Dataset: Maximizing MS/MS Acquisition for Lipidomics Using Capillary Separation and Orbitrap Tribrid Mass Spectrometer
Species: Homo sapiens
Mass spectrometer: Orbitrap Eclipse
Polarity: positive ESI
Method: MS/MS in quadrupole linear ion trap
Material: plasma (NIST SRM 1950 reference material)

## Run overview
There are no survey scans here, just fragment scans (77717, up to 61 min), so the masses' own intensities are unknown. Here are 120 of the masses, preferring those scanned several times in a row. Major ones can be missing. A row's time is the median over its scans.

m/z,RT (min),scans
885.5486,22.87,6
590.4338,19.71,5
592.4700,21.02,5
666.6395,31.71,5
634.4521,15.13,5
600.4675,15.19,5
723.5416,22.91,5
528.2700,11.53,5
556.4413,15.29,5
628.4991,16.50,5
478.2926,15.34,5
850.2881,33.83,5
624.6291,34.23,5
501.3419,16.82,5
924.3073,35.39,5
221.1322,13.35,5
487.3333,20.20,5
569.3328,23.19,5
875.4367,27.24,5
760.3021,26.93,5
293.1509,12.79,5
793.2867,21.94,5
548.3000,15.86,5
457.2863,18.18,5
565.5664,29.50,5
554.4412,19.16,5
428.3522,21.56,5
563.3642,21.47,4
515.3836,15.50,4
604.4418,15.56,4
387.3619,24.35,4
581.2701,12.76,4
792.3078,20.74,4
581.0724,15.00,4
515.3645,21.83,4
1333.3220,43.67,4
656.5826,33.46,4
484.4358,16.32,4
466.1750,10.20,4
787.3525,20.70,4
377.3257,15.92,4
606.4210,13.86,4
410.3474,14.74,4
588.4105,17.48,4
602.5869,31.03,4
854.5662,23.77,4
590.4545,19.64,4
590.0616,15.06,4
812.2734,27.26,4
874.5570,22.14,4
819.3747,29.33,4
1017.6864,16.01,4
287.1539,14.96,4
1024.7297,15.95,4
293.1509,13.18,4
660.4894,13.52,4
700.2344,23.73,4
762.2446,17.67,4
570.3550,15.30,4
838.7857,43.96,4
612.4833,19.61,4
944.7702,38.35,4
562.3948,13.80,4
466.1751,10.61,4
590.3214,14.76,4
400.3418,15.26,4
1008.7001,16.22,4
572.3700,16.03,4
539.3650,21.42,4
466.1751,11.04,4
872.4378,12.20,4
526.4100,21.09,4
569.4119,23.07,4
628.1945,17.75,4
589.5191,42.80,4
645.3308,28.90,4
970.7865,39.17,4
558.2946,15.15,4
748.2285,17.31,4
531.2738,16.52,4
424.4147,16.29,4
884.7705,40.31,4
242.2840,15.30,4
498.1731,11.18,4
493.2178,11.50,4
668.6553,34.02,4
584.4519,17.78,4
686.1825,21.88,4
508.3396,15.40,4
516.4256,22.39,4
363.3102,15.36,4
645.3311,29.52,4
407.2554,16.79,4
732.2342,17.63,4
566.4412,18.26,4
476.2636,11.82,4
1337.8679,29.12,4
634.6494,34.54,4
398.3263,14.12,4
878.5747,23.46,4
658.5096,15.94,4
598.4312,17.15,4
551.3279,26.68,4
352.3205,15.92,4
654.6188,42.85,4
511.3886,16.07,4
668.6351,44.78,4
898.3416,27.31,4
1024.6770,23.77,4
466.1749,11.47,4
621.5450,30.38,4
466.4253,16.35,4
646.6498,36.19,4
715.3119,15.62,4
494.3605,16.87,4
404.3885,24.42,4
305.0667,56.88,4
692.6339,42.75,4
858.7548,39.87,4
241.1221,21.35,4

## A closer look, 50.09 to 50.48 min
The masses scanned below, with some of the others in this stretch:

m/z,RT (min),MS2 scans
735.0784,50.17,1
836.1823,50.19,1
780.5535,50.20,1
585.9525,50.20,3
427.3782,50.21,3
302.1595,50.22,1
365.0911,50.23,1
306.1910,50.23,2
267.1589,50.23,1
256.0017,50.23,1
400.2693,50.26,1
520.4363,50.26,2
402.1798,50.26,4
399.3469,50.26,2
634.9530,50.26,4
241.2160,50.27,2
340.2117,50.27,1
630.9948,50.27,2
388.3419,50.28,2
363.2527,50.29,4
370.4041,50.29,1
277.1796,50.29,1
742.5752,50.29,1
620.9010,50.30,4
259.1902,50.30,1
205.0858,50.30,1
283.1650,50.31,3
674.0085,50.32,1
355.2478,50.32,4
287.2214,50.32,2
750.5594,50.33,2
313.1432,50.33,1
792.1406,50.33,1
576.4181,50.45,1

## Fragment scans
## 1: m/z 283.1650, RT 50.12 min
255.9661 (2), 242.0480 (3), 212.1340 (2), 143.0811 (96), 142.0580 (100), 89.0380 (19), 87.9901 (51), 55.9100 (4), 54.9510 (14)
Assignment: Best ion formula, uncertain: C14H23N2O4+. This scan alone may not settle the call.
Fragment ions: 89.0380: C7H5+; 143.0811: C6H11N2O2+
Chance of each structure for C7H11NO2 [2M+H]+: 1-morpholin-4-ylprop-2-en-1-one, C=CC(=O)N1CCOCC1 (24%); not listed (76%)

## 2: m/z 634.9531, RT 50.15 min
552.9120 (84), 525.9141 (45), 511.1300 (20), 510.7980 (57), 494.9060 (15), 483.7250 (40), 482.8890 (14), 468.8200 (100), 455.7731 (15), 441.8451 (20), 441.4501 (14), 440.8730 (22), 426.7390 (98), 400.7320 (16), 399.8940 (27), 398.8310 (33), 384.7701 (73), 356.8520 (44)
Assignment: Reads as inorganic or metal-containing ion.

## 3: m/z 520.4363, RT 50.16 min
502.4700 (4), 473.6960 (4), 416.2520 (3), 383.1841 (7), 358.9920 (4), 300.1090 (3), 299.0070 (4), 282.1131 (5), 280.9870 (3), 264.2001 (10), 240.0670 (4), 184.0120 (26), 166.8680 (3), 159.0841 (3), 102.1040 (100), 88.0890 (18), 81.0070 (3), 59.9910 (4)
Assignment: Best ion formula, uncertain: C32H58NO4+.

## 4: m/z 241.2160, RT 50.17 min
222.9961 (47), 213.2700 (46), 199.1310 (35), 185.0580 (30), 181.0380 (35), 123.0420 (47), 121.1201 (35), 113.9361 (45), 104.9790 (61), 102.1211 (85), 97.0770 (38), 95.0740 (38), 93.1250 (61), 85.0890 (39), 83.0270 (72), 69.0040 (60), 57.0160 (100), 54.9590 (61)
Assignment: Best ion formula, uncertain: C15H29O2+. Some main peaks are unassigned, so the spectrum may be mixed.

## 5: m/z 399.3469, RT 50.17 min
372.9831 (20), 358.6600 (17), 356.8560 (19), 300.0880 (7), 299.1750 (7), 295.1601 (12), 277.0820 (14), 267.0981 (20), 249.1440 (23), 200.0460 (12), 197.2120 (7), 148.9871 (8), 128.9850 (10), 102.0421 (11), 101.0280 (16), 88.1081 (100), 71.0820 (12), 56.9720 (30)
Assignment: Best ion formula, uncertain: C24H47O4+. Some main peaks are unassigned, so the spectrum may be mixed.

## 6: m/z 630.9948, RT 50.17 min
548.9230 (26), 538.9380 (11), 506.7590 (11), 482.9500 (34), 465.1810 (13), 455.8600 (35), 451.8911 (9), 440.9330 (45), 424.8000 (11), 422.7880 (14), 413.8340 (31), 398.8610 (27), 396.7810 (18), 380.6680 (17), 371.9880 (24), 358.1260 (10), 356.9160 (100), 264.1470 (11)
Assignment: Reads as inorganic or metal-containing ion.

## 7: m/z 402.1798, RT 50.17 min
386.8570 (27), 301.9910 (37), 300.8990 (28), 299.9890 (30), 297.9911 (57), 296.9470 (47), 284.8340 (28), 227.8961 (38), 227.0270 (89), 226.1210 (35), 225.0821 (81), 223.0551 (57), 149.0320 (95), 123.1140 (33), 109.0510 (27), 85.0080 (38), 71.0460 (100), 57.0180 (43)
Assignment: No annotation.

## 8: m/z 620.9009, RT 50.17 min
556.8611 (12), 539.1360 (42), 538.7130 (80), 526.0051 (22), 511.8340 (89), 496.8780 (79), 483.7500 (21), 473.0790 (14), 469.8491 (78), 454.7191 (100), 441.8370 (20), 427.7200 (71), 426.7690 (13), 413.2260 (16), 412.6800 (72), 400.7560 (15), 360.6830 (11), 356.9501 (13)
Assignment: Reads as inorganic or metal-containing ion.

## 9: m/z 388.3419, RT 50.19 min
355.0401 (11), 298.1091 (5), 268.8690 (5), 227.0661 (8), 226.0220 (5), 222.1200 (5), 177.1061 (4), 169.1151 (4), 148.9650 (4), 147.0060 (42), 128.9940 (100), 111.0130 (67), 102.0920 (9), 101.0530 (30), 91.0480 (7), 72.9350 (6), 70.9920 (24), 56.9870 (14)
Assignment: Best ion formula, uncertain: C22H46NO4+. This scan alone may not settle the call. Some main peaks are unassigned, so the spectrum may be mixed.

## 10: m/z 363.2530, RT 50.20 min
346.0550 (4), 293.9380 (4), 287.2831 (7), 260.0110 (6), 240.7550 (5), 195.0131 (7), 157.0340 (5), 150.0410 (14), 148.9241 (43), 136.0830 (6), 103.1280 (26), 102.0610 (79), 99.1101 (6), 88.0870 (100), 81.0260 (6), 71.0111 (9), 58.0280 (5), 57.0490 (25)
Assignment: Composition C22H35O4+; not identified further. This scan alone may not settle the call. Some main peaks are unassigned, so the spectrum may be mixed.

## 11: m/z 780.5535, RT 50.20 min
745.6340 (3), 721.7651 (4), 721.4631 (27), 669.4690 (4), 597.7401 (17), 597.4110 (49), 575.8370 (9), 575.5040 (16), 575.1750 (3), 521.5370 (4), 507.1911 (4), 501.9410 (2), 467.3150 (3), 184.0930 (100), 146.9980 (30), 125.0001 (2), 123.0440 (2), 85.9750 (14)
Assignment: Likely the lipid PC 34:2 (C42H80NO8P, [M+Na]+). Another ion of the same compound would help confirm this.
Fragment ions: 184.0930: C7H15NNaO3+

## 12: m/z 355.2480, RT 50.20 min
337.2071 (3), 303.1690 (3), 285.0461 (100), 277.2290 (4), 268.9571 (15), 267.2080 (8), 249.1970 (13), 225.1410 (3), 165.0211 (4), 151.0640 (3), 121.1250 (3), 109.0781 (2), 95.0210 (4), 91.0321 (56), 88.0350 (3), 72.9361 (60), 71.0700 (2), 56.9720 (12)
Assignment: Reads as siloxane background ion. This scan alone may not settle the call.

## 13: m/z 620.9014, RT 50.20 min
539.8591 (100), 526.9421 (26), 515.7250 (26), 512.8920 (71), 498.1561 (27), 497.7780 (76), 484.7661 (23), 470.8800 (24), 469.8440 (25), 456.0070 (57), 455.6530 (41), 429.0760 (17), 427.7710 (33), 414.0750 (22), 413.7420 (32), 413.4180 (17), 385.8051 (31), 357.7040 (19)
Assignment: Reads as inorganic or metal-containing ion.

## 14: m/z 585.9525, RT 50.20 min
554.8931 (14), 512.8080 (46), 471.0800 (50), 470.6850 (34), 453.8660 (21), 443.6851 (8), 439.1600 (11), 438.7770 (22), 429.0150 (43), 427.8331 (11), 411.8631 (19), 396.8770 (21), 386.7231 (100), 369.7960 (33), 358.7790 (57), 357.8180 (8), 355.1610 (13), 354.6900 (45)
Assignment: Reads as inorganic or metal-containing ion.

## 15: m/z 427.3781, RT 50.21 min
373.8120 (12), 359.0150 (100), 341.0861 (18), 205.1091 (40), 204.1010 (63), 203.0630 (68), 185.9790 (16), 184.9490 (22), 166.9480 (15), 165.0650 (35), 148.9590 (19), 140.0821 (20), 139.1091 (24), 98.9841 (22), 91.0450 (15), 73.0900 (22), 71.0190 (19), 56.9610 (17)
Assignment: Composition C26H51O4+; not identified further. This scan alone may not settle the call. Some main peaks are unassigned, so the spectrum may be mixed.

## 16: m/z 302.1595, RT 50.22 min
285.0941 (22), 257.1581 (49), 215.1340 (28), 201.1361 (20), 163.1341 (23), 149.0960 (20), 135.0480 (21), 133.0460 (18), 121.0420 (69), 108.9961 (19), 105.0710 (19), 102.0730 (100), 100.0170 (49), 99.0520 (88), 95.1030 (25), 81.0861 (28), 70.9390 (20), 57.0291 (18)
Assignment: Composition C14H24NO6+; not identified further. This scan alone may not settle the call. Some main peaks are unassigned, so the spectrum may be mixed.

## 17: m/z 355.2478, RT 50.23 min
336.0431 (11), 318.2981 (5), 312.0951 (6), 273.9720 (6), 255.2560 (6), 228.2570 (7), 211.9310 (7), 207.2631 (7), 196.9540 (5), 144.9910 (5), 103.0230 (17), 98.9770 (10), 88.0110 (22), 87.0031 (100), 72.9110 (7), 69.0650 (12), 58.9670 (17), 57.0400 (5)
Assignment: Reads as siloxane background ion. This scan alone may not settle the call.

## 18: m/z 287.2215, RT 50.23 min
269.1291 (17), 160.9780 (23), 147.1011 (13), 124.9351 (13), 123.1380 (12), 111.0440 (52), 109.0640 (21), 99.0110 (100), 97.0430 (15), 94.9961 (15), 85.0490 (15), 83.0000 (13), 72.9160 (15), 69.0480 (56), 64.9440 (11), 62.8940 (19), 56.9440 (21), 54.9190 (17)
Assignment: Best ion formula, uncertain: C16H31O4+. Some main peaks are unassigned, so the spectrum may be mixed.

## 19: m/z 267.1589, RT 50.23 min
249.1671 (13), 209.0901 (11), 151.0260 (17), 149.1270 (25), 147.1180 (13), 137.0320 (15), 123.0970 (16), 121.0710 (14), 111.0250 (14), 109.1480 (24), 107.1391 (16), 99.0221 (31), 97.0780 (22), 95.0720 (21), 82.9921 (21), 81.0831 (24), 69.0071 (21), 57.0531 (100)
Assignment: Best ion formula, uncertain: C15H23O4+. Some main peaks are unassigned, so the spectrum may be mixed.

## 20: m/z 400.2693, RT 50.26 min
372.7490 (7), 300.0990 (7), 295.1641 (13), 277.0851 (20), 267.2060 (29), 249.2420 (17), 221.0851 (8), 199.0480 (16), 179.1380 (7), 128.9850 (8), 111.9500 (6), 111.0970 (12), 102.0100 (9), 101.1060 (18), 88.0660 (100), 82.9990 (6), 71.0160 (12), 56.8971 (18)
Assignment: Best ion formula, uncertain: C21H38NO6+. This scan alone may not settle the call. Some main peaks are unassigned, so the spectrum may be mixed.

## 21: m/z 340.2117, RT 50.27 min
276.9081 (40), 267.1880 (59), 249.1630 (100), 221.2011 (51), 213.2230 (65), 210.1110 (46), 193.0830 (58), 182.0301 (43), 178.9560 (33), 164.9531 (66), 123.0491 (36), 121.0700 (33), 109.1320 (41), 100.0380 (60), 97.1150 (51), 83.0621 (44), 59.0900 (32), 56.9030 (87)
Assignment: Best ion formula, uncertain: C18H30NO5+.

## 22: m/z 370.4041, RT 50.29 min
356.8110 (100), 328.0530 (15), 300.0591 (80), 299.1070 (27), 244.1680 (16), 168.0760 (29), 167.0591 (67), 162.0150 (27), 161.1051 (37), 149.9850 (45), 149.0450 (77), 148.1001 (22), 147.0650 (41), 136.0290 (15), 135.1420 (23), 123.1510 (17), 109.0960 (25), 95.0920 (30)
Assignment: Unknown.

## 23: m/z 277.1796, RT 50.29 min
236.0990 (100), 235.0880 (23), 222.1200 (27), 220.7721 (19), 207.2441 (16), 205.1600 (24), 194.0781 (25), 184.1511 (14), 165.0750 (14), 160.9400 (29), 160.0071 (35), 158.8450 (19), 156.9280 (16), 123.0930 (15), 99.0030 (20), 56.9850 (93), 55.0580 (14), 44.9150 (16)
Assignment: Best ion formula, uncertain: C17H25O3+. Another ion of the same compound would help confirm this. Some main peaks are unassigned, so the spectrum may be mixed.

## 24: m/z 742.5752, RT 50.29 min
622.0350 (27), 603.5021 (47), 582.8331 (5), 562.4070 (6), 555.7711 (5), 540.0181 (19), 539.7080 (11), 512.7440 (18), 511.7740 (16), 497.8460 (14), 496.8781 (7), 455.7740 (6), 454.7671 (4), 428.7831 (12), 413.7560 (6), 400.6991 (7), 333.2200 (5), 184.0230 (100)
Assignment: Best ion formula, uncertain: C42H81NO7P+.

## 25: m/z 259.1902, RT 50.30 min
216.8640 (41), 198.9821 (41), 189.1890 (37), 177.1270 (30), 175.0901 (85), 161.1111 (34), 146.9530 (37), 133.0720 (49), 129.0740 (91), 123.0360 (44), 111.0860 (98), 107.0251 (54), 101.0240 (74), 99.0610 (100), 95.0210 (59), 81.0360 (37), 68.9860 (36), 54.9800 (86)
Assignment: Unknown.

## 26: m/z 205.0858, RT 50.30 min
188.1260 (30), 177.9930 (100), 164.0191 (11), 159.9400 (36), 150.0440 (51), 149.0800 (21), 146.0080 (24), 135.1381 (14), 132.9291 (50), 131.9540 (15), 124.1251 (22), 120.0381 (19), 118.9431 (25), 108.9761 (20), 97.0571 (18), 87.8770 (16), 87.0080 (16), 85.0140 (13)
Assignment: Unassigned.

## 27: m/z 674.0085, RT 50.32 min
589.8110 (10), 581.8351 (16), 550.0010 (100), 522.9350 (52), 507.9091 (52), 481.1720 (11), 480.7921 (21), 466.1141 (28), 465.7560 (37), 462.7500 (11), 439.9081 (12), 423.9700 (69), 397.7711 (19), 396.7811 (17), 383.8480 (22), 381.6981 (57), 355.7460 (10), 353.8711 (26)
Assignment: Reads as inorganic or metal-containing ion.

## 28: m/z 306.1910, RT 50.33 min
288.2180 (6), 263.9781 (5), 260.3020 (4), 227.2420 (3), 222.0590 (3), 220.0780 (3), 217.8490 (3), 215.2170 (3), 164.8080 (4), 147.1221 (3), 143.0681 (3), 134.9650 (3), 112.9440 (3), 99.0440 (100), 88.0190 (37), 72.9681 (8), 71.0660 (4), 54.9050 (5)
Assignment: Best ion formula, uncertain: C14H28NO6+.
Fragment ions: 99.0440: C5H7O2+

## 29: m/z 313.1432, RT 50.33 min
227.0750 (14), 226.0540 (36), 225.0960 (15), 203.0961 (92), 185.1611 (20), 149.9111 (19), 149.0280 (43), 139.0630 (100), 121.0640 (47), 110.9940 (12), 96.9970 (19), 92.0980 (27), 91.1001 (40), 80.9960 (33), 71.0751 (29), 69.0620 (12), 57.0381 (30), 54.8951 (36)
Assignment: Not annotated.

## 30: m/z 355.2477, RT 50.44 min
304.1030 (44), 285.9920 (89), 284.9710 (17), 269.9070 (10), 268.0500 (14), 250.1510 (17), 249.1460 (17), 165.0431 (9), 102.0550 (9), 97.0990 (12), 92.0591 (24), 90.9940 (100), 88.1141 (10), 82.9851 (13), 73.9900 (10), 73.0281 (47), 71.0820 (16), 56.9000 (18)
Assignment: Best ion formula, uncertain: C20H35O5+. Another ion of the same compound would help confirm this. Some main peaks are unassigned, so the spectrum may be mixed.

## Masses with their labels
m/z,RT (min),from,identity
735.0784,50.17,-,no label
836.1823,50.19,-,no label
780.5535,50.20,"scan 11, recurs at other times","likely PC 34:2, C42H80NO8P [M+Na]+ (perhaps background, or a peak's tail)"
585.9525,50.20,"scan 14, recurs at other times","probably an inorganic or metal-containing ion (perhaps background, or a peak's tail)"
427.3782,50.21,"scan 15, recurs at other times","probably C26H51O4+ (the spectrum may be mixed) (perhaps background, or a peak's tail)"
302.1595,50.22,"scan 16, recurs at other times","probably C14H24NO6+ (the spectrum may be mixed) (perhaps background, or a peak's tail)"
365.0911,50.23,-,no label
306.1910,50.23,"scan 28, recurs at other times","tentatively C14H28NO6+ (perhaps background, or a peak's tail)"
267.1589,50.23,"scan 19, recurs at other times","tentatively C15H23O4+ (the spectrum may be mixed) (perhaps background, or a peak's tail)"
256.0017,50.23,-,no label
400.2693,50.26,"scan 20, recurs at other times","tentatively C21H38NO6+ (the spectrum may be mixed) (perhaps background, or a peak's tail)"
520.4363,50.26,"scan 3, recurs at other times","tentatively C32H58NO4+ (perhaps background, or a peak's tail)"
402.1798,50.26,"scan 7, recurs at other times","no label (perhaps background, or a peak's tail)"
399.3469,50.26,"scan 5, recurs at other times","tentatively C24H47O4+ (the spectrum may be mixed) (perhaps background, or a peak's tail)"
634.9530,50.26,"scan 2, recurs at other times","probably an inorganic or metal-containing ion (perhaps background, or a peak's tail)"
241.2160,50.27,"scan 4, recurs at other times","tentatively C15H29O2+ (the spectrum may be mixed) (perhaps background, or a peak's tail)"
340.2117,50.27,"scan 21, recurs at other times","tentatively C18H30NO5+ (perhaps background, or a peak's tail)"
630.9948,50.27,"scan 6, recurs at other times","probably an inorganic or metal-containing ion (perhaps background, or a peak's tail)"
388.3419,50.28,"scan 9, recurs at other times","tentatively C22H46NO4+ (the spectrum may be mixed) (perhaps background, or a peak's tail)"
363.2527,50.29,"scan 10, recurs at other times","probably C22H35O4+ (the spectrum may be mixed) (perhaps background, or a peak's tail)"
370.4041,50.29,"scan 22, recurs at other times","no label (perhaps background, or a peak's tail)"
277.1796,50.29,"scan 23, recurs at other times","tentatively C17H25O3+ (the spectrum may be mixed) (perhaps background, or a peak's tail)"
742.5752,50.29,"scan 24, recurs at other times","tentatively C42H81NO7P+ (perhaps background, or a peak's tail)"
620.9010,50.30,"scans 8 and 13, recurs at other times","probably an inorganic or metal-containing ion (perhaps background, or a peak's tail)"
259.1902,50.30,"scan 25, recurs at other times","no label (perhaps background, or a peak's tail)"
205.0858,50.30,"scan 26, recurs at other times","no label (perhaps background, or a peak's tail)"
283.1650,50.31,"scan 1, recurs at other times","tentatively C14H23N2O4+ (perhaps background, or a peak's tail)"
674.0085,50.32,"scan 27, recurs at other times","probably an inorganic or metal-containing ion (perhaps background, or a peak's tail)"
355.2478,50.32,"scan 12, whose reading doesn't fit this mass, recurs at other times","no label (perhaps background, or a peak's tail)"
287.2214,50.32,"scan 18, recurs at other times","tentatively C16H31O4+ (the spectrum may be mixed) (perhaps background, or a peak's tail)"
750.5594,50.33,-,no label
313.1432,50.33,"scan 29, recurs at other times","no label (perhaps background, or a peak's tail)"
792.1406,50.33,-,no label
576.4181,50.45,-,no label